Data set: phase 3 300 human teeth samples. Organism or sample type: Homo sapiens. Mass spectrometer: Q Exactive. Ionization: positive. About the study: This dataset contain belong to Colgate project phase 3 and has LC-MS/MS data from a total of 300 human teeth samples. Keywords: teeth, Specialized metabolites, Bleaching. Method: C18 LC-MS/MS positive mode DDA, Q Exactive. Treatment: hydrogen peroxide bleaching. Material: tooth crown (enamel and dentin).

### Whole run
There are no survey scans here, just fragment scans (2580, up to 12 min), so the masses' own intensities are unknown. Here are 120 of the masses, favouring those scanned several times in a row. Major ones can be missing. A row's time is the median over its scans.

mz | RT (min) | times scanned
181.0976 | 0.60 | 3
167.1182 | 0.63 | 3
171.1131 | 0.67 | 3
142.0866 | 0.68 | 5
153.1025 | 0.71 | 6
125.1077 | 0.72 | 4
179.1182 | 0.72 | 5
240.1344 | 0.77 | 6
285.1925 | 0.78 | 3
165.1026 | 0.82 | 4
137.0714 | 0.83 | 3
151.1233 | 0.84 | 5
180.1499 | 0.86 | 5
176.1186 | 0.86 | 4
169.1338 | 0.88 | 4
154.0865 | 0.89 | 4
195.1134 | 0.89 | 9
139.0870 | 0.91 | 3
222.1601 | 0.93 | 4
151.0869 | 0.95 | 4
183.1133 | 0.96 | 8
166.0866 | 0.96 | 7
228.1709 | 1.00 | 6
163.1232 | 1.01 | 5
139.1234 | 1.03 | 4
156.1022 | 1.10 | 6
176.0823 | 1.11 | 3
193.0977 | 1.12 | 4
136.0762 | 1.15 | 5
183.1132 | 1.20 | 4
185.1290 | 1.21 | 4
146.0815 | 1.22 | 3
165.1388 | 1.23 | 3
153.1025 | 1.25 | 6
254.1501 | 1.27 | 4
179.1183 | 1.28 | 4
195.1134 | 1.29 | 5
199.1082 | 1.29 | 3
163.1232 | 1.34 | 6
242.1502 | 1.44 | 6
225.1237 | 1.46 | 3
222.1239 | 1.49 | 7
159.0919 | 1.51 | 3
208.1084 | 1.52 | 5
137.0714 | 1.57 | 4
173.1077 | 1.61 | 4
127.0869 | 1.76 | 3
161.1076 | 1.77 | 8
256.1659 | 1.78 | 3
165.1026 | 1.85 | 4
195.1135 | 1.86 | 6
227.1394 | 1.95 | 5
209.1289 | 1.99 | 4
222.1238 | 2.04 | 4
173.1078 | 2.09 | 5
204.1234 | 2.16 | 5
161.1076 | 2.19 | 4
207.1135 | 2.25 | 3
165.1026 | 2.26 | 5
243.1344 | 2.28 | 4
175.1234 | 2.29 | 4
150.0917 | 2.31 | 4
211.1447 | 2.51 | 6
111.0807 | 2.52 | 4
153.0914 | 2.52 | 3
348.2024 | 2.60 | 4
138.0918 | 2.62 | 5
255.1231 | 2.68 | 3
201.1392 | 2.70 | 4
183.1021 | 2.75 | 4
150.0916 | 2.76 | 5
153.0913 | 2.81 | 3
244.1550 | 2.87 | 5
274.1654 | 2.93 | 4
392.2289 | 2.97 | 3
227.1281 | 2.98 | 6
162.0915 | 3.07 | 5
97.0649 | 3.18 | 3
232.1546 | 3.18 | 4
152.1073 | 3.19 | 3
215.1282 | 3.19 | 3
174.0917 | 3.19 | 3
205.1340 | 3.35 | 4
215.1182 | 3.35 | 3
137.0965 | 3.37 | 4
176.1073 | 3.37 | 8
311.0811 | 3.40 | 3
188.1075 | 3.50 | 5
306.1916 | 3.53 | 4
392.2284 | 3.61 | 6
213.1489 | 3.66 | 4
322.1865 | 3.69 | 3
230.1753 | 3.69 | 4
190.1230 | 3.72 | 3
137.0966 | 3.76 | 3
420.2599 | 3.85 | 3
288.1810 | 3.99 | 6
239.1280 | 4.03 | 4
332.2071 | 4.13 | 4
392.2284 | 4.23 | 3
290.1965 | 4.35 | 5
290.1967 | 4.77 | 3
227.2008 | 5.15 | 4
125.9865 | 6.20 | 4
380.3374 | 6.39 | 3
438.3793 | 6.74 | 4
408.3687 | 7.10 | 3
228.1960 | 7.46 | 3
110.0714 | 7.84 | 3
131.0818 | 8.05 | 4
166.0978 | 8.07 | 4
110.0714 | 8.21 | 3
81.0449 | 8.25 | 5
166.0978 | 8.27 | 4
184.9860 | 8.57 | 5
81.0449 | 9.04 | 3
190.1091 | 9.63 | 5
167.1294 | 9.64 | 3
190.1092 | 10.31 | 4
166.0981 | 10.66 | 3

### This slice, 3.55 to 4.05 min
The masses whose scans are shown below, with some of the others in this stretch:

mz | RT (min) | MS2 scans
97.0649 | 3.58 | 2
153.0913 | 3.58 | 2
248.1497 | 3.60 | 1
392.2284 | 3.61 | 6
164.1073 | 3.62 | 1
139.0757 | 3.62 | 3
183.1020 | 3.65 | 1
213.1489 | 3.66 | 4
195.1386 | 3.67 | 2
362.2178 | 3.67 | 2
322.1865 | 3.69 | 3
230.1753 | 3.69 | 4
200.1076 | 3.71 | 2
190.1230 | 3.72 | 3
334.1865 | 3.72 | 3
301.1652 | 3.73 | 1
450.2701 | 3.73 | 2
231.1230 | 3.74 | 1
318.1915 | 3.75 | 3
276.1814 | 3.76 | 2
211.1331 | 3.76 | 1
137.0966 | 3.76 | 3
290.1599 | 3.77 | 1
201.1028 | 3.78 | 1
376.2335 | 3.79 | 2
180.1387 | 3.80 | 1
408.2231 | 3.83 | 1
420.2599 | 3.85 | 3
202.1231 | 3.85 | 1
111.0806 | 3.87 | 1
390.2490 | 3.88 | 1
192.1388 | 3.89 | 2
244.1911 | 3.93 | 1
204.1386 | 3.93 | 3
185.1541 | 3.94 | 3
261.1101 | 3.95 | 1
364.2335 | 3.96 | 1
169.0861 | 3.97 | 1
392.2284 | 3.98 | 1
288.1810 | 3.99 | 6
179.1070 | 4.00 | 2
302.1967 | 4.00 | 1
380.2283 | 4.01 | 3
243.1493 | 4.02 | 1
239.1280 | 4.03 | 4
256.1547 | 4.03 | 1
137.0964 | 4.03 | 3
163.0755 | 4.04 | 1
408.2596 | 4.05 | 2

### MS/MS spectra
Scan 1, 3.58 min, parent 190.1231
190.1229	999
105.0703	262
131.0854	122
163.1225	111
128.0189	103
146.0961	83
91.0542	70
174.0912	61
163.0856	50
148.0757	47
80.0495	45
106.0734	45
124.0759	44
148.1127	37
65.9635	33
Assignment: Composition C12H16NO+; not identified further. Confidence 0.99.
Peak assignments:
80.0495 = C5H6N+
91.0542 = C7H7+
105.0703 = C8H9+
124.0759 = C7H10NO+
131.0854 = C10H11+
146.0961 = C10H12N+
148.0757 = C9H10NO+
148.1127 = C10H14N+
174.0912 = C11H12NO+
190.1229 = C12H16NO+ (precursor)

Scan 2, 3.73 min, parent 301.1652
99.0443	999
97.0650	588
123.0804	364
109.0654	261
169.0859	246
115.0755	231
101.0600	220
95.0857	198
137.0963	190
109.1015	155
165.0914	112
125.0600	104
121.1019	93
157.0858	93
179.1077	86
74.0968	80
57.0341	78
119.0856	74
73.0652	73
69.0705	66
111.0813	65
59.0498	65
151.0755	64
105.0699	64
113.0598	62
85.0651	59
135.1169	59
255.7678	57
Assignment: Composition C15H25O6+; not identified further. Confidence 0.92.
Peak assignments:
57.0341 = C3H5O+
59.0498 = C3H7O+
69.0705 = C5H9+
73.0652 = C4H9O+
85.0651 = C5H9O+
95.0857 = C7H11+
97.0650 = C6H9O+
99.0443 = C5H7O2+
101.0600 = C5H9O2+
105.0699 = C8H9+
109.0654 = C7H9O+
109.1015 = C8H13+
111.0813 = C7H11O+
113.0598 = C6H9O2+
115.0755 = C6H11O2+
119.0856 = C9H11+
121.1019 = C9H13+
125.0600 = C7H9O2+
135.1169 = C10H15+
137.0963 = C9H13O+
151.0755 = C9H11O2+
157.0858 = C8H13O3+
165.0914 = C10H13O2+
169.0859 = C9H13O3+
179.1077 = C11H15O2+

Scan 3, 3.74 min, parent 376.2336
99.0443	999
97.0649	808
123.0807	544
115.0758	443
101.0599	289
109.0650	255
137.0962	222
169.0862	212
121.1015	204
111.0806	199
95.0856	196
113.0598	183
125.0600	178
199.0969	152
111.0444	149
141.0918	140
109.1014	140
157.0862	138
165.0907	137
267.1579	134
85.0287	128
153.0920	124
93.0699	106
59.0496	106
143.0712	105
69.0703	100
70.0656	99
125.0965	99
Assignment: Likely formula C18H30O7 ([M+NH4]+, ion C18H34NO7+). Confidence 0.94.
Peak assignments:
59.0496 = C3H7O+
69.0703 = C5H9+
85.0287 = C4H5O2+
93.0699 = C7H9+
95.0856 = C7H11+
97.0649 = C6H9O+
99.0443 = C5H7O2+
101.0599 = C5H9O2+
109.0650 = C7H9O+
109.1014 = C8H13+
111.0444 = C6H7O2+
111.0806 = C7H11O+
113.0598 = C6H9O2+
115.0758 = C6H11O2+
121.1015 = C9H13+
125.0600 = C7H9O2+
125.0965 = C8H13O+
137.0962 = C9H13O+
141.0918 = C8H13O2+
143.0712 = C7H11O3+
153.0920 = C9H13O2+
157.0862 = C8H13O3+
165.0907 = C10H13O2+
169.0862 = C9H13O3+
199.0969 = C10H15O4+

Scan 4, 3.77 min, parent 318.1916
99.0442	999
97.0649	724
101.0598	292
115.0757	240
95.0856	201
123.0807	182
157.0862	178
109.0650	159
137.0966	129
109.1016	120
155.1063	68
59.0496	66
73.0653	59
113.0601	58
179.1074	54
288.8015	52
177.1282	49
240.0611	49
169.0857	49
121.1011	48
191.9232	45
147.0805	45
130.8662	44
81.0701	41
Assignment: Likely formula C15H24O6 ([M+NH4]+, ion C15H28NO6+). Confidence 0.89.
Ranked candidates for C15H24O6 [M+NH4]+:
CC=COC1C(C2COC(C)(C)O2)OC2OC(C)(C)OC21: 11%
other: 89%
Peak assignments:
59.0496 = C3H7O+
73.0653 = C4H9O+
81.0701 = C6H9+
95.0856 = C7H11+
97.0649 = C6H9O+
99.0442 = C5H7O2+
101.0598 = C5H9O2+
109.0650 = C7H9O+
109.1016 = C8H13+
113.0601 = C6H9O2+
115.0757 = C6H11O2+
121.1011 = C9H13+
137.0966 = C9H13O+
147.0805 = C10H11O+
155.1063 = C9H15O2+
157.0862 = C8H13O3+
169.0857 = C9H13O3+
177.1282 = C12H17O+

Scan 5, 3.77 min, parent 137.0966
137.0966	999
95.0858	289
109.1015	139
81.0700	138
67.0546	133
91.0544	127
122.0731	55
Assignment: Composition C9H13O+; not identified further. Confidence 1.00.
Ranked candidates for C9H12O [M+H]+:
4-Ethyl-2-methylphenol, CCc1ccc(O)c(C)c1: 5%
2-Ethyl-6-methylphenol, CCc1cccc(C)c1O: 4%
Cc1ccc(C(C)O)cc1: 4%
2-Ethyl-4-methylphenol, CCc1cc(C)ccc1O: 3%
other: 84%
Peak assignments:
67.0546 = C5H7+
81.0700 = C6H9+
91.0544 = C7H7+
95.0858 = C7H11+
109.1015 = C8H13+
122.0731 = C8H10O+•
137.0966 = C9H13O+ (precursor)

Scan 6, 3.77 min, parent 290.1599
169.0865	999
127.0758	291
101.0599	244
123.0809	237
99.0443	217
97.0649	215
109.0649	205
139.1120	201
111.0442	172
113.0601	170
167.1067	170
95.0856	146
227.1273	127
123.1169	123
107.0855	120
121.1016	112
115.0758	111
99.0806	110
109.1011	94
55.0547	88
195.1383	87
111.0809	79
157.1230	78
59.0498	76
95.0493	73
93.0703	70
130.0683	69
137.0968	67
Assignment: Likely formula C13H20O6 ([M+NH4]+, ion C13H24NO6+). Confidence 0.92.
Peak assignments:
55.0547 = C4H7+
59.0498 = C3H7O+
93.0703 = C7H9+
95.0493 = C6H7O+
95.0856 = C7H11+
97.0649 = C6H9O+
99.0443 = C5H7O2+
99.0806 = C6H11O+
101.0599 = C5H9O2+
107.0855 = C8H11+
109.0649 = C7H9O+
109.1011 = C8H13+
111.0442 = C6H7O2+
111.0809 = C7H11O+
113.0601 = C6H9O2+
115.0758 = C6H11O2+
121.1016 = C9H13+
123.1169 = C9H15+
127.0758 = C7H11O2+
137.0968 = C9H13O+
139.1120 = C9H15O+
157.1230 = C9H17O2+
167.1067 = C10H15O2+
169.0865 = C9H13O3+
195.1383 = C12H19O2+

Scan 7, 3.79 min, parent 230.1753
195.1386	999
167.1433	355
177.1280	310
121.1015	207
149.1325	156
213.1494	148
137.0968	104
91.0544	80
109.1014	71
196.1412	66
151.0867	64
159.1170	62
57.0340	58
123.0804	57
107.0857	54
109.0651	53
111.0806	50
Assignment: Likely formula C12H20O3 ([M+NH4]+, ion C12H24NO3+). Confidence 0.93.
Peak assignments:
57.0340 = C3H5O+
91.0544 = C7H7+
107.0857 = C8H11+
109.0651 = C7H9O+
109.1014 = C8H13+
111.0806 = C7H11O+
121.1015 = C9H13+
137.0968 = C9H13O+
149.1325 = C11H17+
159.1170 = C12H15+
167.1433 = C11H19O+
177.1280 = C12H17O+
195.1386 = C12H19O2+
213.1494 = C12H21O3+

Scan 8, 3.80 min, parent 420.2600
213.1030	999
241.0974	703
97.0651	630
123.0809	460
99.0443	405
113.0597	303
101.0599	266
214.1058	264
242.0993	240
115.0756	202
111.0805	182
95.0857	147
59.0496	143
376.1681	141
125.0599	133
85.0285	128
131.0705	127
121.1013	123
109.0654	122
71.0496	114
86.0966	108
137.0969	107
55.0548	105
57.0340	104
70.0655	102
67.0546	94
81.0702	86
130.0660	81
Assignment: Likely formula C20H34O8 ([M+NH4]+, ion C20H38NO8+). Confidence 0.90.
Peak assignments:
55.0548 = C4H7+
57.0340 = C3H5O+
59.0496 = C3H7O+
67.0546 = C5H7+
71.0496 = C4H7O+
81.0702 = C6H9+
85.0285 = C4H5O2+
95.0857 = C7H11+
97.0651 = C6H9O+
99.0443 = C5H7O2+
101.0599 = C5H9O2+
109.0654 = C7H9O+
111.0805 = C7H11O+
113.0597 = C6H9O2+
115.0756 = C6H11O2+
121.1013 = C9H13+
125.0599 = C7H9O2+
131.0705 = C6H11O3+
137.0969 = C9H13O+

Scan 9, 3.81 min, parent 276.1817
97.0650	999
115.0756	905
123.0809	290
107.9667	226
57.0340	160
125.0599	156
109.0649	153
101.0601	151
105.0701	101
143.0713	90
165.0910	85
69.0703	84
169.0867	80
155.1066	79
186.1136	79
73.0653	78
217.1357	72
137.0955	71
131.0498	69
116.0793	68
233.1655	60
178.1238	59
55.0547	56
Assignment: Likely formula C13H22O5 ([M+NH4]+, ion C13H26NO5+). Confidence 0.93.
Peak assignments:
55.0547 = C4H7+
57.0340 = C3H5O+
69.0703 = C5H9+
73.0653 = C4H9O+
97.0650 = C6H9O+
101.0601 = C5H9O2+
105.0701 = C8H9+
109.0649 = C7H9O+
115.0756 = C6H11O2+
125.0599 = C7H9O2+
131.0498 = C9H7O+
137.0955 = C9H13O+
143.0713 = C7H11O3+
155.1066 = C9H15O2+
165.0910 = C10H13O2+
178.1238 = C11H16NO+
186.1136 = C9H16NO3+

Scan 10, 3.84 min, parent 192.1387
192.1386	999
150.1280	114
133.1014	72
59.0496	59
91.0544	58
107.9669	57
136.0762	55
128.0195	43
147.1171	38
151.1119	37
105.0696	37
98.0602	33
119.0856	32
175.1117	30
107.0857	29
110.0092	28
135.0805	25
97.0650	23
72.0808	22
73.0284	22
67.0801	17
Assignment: Composition C12H18NO+; not identified further. Confidence 0.96.
Peak assignments:
59.0496 = C3H7O+
72.0808 = C4H10N+
91.0544 = C7H7+
97.0650 = C6H9O+
98.0602 = C5H8NO+
105.0696 = C8H9+
107.0857 = C8H11+
119.0856 = C9H11+
133.1014 = C10H13+
135.0805 = C9H11O+
136.0762 = C8H10NO+
147.1171 = C11H15+
150.1280 = C10H16N+
151.1119 = C10H15O+
175.1117 = C12H15O+
192.1386 = C12H18NO+ (precursor)

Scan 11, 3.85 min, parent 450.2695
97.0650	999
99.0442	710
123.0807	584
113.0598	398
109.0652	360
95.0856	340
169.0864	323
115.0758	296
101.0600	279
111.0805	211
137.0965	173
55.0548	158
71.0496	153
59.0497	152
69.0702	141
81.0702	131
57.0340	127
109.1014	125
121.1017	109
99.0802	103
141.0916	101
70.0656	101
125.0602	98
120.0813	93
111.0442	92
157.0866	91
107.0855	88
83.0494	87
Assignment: Likely formula C21H36O9 ([M+NH4]+, ion C21H40NO9+). Confidence 0.96.
Peak assignments:
55.0548 = C4H7+
57.0340 = C3H5O+
59.0497 = C3H7O+
69.0702 = C5H9+
71.0496 = C4H7O+
81.0702 = C6H9+
83.0494 = C5H7O+
95.0856 = C7H11+
97.0650 = C6H9O+
99.0442 = C5H7O2+
99.0802 = C6H11O+
101.0600 = C5H9O2+
107.0855 = C8H11+
109.0652 = C7H9O+
109.1014 = C8H13+
111.0442 = C6H7O2+
111.0805 = C7H11O+
113.0598 = C6H9O2+
115.0758 = C6H11O2+
121.1017 = C9H13+
125.0602 = C7H9O2+
137.0965 = C9H13O+
141.0916 = C8H13O2+
157.0866 = C8H13O3+
169.0864 = C9H13O3+

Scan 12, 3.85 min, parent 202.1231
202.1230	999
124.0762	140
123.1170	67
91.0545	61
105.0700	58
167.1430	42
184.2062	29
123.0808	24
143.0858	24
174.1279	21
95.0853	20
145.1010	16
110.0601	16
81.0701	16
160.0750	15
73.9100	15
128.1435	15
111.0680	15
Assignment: Composition C13H16NO+; not identified further. Confidence 0.96.
Peak assignments:
81.0701 = C6H9+
91.0545 = C7H7+
95.0853 = C7H11+
105.0700 = C8H9+
110.0601 = C6H8NO+
124.0762 = C7H10NO+
143.0858 = C11H11+
145.1010 = C11H13+
174.1279 = C12H16N+
202.1230 = C13H16NO+ (precursor)

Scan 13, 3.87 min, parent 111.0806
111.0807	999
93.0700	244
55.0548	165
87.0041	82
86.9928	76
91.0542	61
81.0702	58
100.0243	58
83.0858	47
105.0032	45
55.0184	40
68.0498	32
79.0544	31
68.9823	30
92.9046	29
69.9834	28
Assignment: Composition C7H11O+; not identified further. Confidence 1.00.
Peak assignments:
55.0184 = C3H3O+
55.0548 = C4H7+
79.0544 = C6H7+
81.0702 = C6H9+
83.0858 = C6H11+
93.0700 = C7H9+
111.0807 = C7H11O+ (precursor)

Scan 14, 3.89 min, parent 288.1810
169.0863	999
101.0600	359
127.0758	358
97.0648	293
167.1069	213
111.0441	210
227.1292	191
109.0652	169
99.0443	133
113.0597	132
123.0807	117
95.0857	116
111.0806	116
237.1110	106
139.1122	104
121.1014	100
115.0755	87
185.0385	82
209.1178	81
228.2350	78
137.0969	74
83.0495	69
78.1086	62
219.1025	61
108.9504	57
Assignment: Likely formula C14H22O5 ([M+NH4]+, ion C14H26NO5+). Confidence 0.76.
Peak assignments:
83.0495 = C5H7O+
95.0857 = C7H11+
97.0648 = C6H9O+
99.0443 = C5H7O2+
101.0600 = C5H9O2+
109.0652 = C7H9O+
111.0441 = C6H7O2+
111.0806 = C7H11O+
113.0597 = C6H9O2+
115.0755 = C6H11O2+
121.1014 = C9H13+
127.0758 = C7H11O2+
137.0969 = C9H13O+
139.1122 = C9H15O+
167.1069 = C10H15O2+
169.0863 = C9H13O3+
209.1178 = C12H17O3+
227.1292 = C12H19O4+

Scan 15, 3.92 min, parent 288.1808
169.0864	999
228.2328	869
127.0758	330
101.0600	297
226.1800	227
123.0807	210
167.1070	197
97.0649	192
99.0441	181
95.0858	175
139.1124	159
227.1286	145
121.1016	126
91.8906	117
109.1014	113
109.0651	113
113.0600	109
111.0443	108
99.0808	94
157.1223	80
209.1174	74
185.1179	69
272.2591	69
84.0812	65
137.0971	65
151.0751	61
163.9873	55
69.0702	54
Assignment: Composition C14H26NO5+; not identified further. Confidence 0.97.
Peak assignments:
69.0702 = C5H9+
95.0858 = C7H11+
97.0649 = C6H9O+
99.0441 = C5H7O2+
99.0808 = C6H11O+
101.0600 = C5H9O2+
109.0651 = C7H9O+
109.1014 = C8H13+
111.0443 = C6H7O2+
113.0600 = C6H9O2+
121.1016 = C9H13+
127.0758 = C7H11O2+
137.0971 = C9H13O+
139.1124 = C9H15O+
151.0751 = C9H11O2+
157.1223 = C9H17O2+
167.1070 = C10H15O2+
169.0864 = C9H13O3+
185.1179 = C10H17O3+
209.1174 = C12H17O3+
226.1800 = C13H24NO2+
227.1286 = C12H19O4+

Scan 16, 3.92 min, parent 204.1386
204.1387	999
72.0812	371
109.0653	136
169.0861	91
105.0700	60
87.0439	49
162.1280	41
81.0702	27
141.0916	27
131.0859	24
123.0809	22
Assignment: Composition C13H18NO+; not identified further. Confidence 0.99.
Peak assignments:
72.0812 = C4H10N+
81.0702 = C6H9+
105.0700 = C8H9+
109.0653 = C7H9O+
131.0859 = C10H11+
162.1280 = C11H16N+
204.1387 = C13H18NO+ (precursor)

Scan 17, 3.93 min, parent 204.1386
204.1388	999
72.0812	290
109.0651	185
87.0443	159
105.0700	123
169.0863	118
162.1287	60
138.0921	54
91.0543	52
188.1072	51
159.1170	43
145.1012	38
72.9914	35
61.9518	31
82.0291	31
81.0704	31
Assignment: Composition C13H18NO+; not identified further. Confidence 0.99.
Peak assignments:
72.0812 = C4H10N+
81.0704 = C6H9+
82.0291 = C4H4NO+
91.0543 = C7H7+
105.0700 = C8H9+
109.0651 = C7H9O+
138.0921 = C8H12NO+
145.1012 = C11H13+
159.1170 = C12H15+
162.1287 = C11H16N+
188.1072 = C12H14NO+
204.1388 = C13H18NO+ (precursor)

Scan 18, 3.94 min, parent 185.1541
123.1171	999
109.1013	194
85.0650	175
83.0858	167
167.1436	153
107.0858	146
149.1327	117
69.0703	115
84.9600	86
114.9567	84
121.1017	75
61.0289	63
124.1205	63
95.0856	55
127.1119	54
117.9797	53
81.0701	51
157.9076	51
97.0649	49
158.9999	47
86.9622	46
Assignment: Composition C11H21O2+; not identified further. Confidence 1.00.
Peak assignments:
61.0289 = C2H5O2+
69.0703 = C5H9+
81.0701 = C6H9+
83.0858 = C6H11+
85.0650 = C5H9O+
95.0856 = C7H11+
97.0649 = C6H9O+
107.0858 = C8H11+
109.1013 = C8H13+
121.1017 = C9H13+
123.1171 = C9H15+
127.1119 = C8H15O+
149.1327 = C11H17+
167.1436 = C11H19O+

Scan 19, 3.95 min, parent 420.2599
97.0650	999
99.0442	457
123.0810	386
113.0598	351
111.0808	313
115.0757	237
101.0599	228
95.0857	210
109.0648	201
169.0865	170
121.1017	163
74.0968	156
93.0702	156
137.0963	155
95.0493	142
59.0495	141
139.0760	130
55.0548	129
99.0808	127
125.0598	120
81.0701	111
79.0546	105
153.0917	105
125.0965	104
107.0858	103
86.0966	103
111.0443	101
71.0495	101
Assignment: Likely formula C20H34O8 ([M+NH4]+, ion C20H38NO8+). Confidence 0.93.
Peak assignments:
55.0548 = C4H7+
59.0495 = C3H7O+
71.0495 = C4H7O+
79.0546 = C6H7+
81.0701 = C6H9+
93.0702 = C7H9+
95.0493 = C6H7O+
95.0857 = C7H11+
97.0650 = C6H9O+
99.0442 = C5H7O2+
99.0808 = C6H11O+
101.0599 = C5H9O2+
107.0858 = C8H11+
109.0648 = C7H9O+
111.0443 = C6H7O2+
111.0808 = C7H11O+
113.0598 = C6H9O2+
115.0757 = C6H11O2+
121.1017 = C9H13+
125.0598 = C7H9O2+
125.0965 = C8H13O+
137.0963 = C9H13O+
139.0760 = C8H11O2+
153.0917 = C9H13O2+
169.0865 = C9H13O3+

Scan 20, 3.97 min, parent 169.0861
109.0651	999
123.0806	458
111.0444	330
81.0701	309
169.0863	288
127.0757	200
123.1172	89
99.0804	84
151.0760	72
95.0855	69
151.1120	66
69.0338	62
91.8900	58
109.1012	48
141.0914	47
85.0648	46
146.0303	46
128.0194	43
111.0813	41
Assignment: Composition C9H13O3+; not identified further. Confidence 1.00.
Peak assignments:
69.0338 = C4H5O+
81.0701 = C6H9+
85.0648 = C5H9O+
95.0855 = C7H11+
99.0804 = C6H11O+
109.0651 = C7H9O+
111.0444 = C6H7O2+
111.0813 = C7H11O+
127.0757 = C7H11O2+
141.0914 = C8H13O2+
151.0760 = C9H11O2+
169.0863 = C9H13O3+ (precursor)

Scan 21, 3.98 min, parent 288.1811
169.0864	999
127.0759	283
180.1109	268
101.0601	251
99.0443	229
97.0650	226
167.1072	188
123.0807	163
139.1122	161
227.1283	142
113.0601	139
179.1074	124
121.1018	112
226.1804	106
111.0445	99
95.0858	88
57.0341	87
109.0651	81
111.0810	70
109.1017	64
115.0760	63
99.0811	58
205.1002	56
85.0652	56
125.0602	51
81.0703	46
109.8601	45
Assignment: Likely formula C14H22O5 ([M+NH4]+, ion C14H26NO5+). Confidence 0.75.
Peak assignments:
57.0341 = C3H5O+
81.0703 = C6H9+
85.0652 = C5H9O+
95.0858 = C7H11+
97.0650 = C6H9O+
99.0443 = C5H7O2+
99.0811 = C6H11O+
101.0601 = C5H9O2+
109.0651 = C7H9O+
109.1017 = C8H13+
111.0445 = C6H7O2+
111.0810 = C7H11O+
113.0601 = C6H9O2+
115.0760 = C6H11O2+
121.1018 = C9H13+
125.0602 = C7H9O2+
127.0759 = C7H11O2+
139.1122 = C9H15O+
167.1072 = C10H15O2+
169.0864 = C9H13O3+
179.1074 = C11H15O2+
226.1804 = C13H24NO2+
227.1283 = C12H19O4+

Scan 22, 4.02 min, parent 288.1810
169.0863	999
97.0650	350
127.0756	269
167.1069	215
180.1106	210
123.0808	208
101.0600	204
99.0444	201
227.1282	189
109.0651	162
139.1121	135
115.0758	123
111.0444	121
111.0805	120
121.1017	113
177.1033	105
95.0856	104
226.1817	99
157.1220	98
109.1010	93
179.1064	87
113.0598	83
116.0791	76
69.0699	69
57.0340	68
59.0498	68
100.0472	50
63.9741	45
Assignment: Likely formula C14H22O5 ([M+NH4]+, ion C14H26NO5+). Confidence 0.75.
Peak assignments:
57.0340 = C3H5O+
59.0498 = C3H7O+
69.0699 = C5H9+
95.0856 = C7H11+
97.0650 = C6H9O+
99.0444 = C5H7O2+
101.0600 = C5H9O2+
109.0651 = C7H9O+
109.1010 = C8H13+
111.0444 = C6H7O2+
111.0805 = C7H11O+
113.0598 = C6H9O2+
115.0758 = C6H11O2+
121.1017 = C9H13+
127.0756 = C7H11O2+
139.1121 = C9H15O+
157.1220 = C9H17O2+
167.1069 = C10H15O2+
169.0863 = C9H13O3+
179.1064 = C11H15O2+
226.1817 = C13H24NO2+
227.1282 = C12H19O4+

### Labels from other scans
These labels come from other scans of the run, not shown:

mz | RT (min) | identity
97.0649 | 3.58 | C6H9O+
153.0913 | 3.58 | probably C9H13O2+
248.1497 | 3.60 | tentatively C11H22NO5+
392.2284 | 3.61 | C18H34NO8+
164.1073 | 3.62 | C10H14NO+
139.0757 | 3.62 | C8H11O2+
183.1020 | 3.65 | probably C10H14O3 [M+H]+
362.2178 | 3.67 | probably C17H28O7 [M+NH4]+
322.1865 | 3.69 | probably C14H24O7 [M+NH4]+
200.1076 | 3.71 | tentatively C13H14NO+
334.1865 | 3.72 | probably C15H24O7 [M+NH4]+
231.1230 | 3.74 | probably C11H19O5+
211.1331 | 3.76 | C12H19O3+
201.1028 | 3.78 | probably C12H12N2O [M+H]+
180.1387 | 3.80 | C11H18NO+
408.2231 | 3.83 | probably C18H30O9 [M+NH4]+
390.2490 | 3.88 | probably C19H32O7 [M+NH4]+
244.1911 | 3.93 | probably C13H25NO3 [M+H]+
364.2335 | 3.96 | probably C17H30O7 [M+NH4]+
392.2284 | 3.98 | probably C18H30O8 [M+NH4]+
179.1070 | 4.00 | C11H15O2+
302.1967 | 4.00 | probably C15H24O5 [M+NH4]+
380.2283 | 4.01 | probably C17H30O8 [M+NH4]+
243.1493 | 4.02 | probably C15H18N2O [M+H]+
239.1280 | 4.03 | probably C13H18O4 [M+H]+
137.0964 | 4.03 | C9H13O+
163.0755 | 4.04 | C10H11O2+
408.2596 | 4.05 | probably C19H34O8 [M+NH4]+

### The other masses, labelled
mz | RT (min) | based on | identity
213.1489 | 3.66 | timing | probably [M+H]+ of the molecule that gives 230.1753 (C12H20O3)
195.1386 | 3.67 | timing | probably [M+H-H2O]+ of the molecule that gives 230.1753 (C12H20O3)
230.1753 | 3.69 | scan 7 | probably C12H20O3 [M+NH4]+
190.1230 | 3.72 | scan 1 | C12H16NO+
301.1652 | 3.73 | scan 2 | C15H25O6+
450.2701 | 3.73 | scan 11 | probably C21H36O9 [M+NH4]+
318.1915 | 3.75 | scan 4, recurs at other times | probably C15H24O6 [M+NH4]+ (perhaps background, or a peak's tail)
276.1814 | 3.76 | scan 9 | probably C13H22O5 [M+NH4]+
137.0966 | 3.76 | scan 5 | C9H13O+
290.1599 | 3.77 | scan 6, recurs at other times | probably C13H20O6 [M+NH4]+ (perhaps background, or a peak's tail)
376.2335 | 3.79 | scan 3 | probably C18H30O7 [M+NH4]+
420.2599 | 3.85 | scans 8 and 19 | probably C20H34O8 [M+NH4]+
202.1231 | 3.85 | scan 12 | C13H16NO+
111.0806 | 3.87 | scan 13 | C7H11O+
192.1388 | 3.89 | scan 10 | C12H18NO+
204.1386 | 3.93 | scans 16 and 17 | C13H18NO+
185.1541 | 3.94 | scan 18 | C11H21O2+
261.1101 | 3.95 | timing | probably [M+Na]+ of the molecule that gives 239.1280 (C13H18O4)
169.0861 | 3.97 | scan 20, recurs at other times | C9H13O3+ (perhaps background, or a peak's tail)
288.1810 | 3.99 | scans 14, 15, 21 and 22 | probably C14H22O5 [M+NH4]+
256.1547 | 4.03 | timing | probably [M+NH4]+ of the molecule that gives 239.1280 (C13H18O4)

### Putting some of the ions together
- At 3.69 min, 3 masses probably come from one molecule, C12H20O3: 230.1753 [M+NH4]+, 213.1489 [M+H]+ and 195.1386 [M+H-H2O]+.
- At 4.03 min, 3 masses probably come from one molecule, C13H18O4: 239.1280 [M+H]+, 261.1101 [M+Na]+ and 256.1547 [M+NH4]+.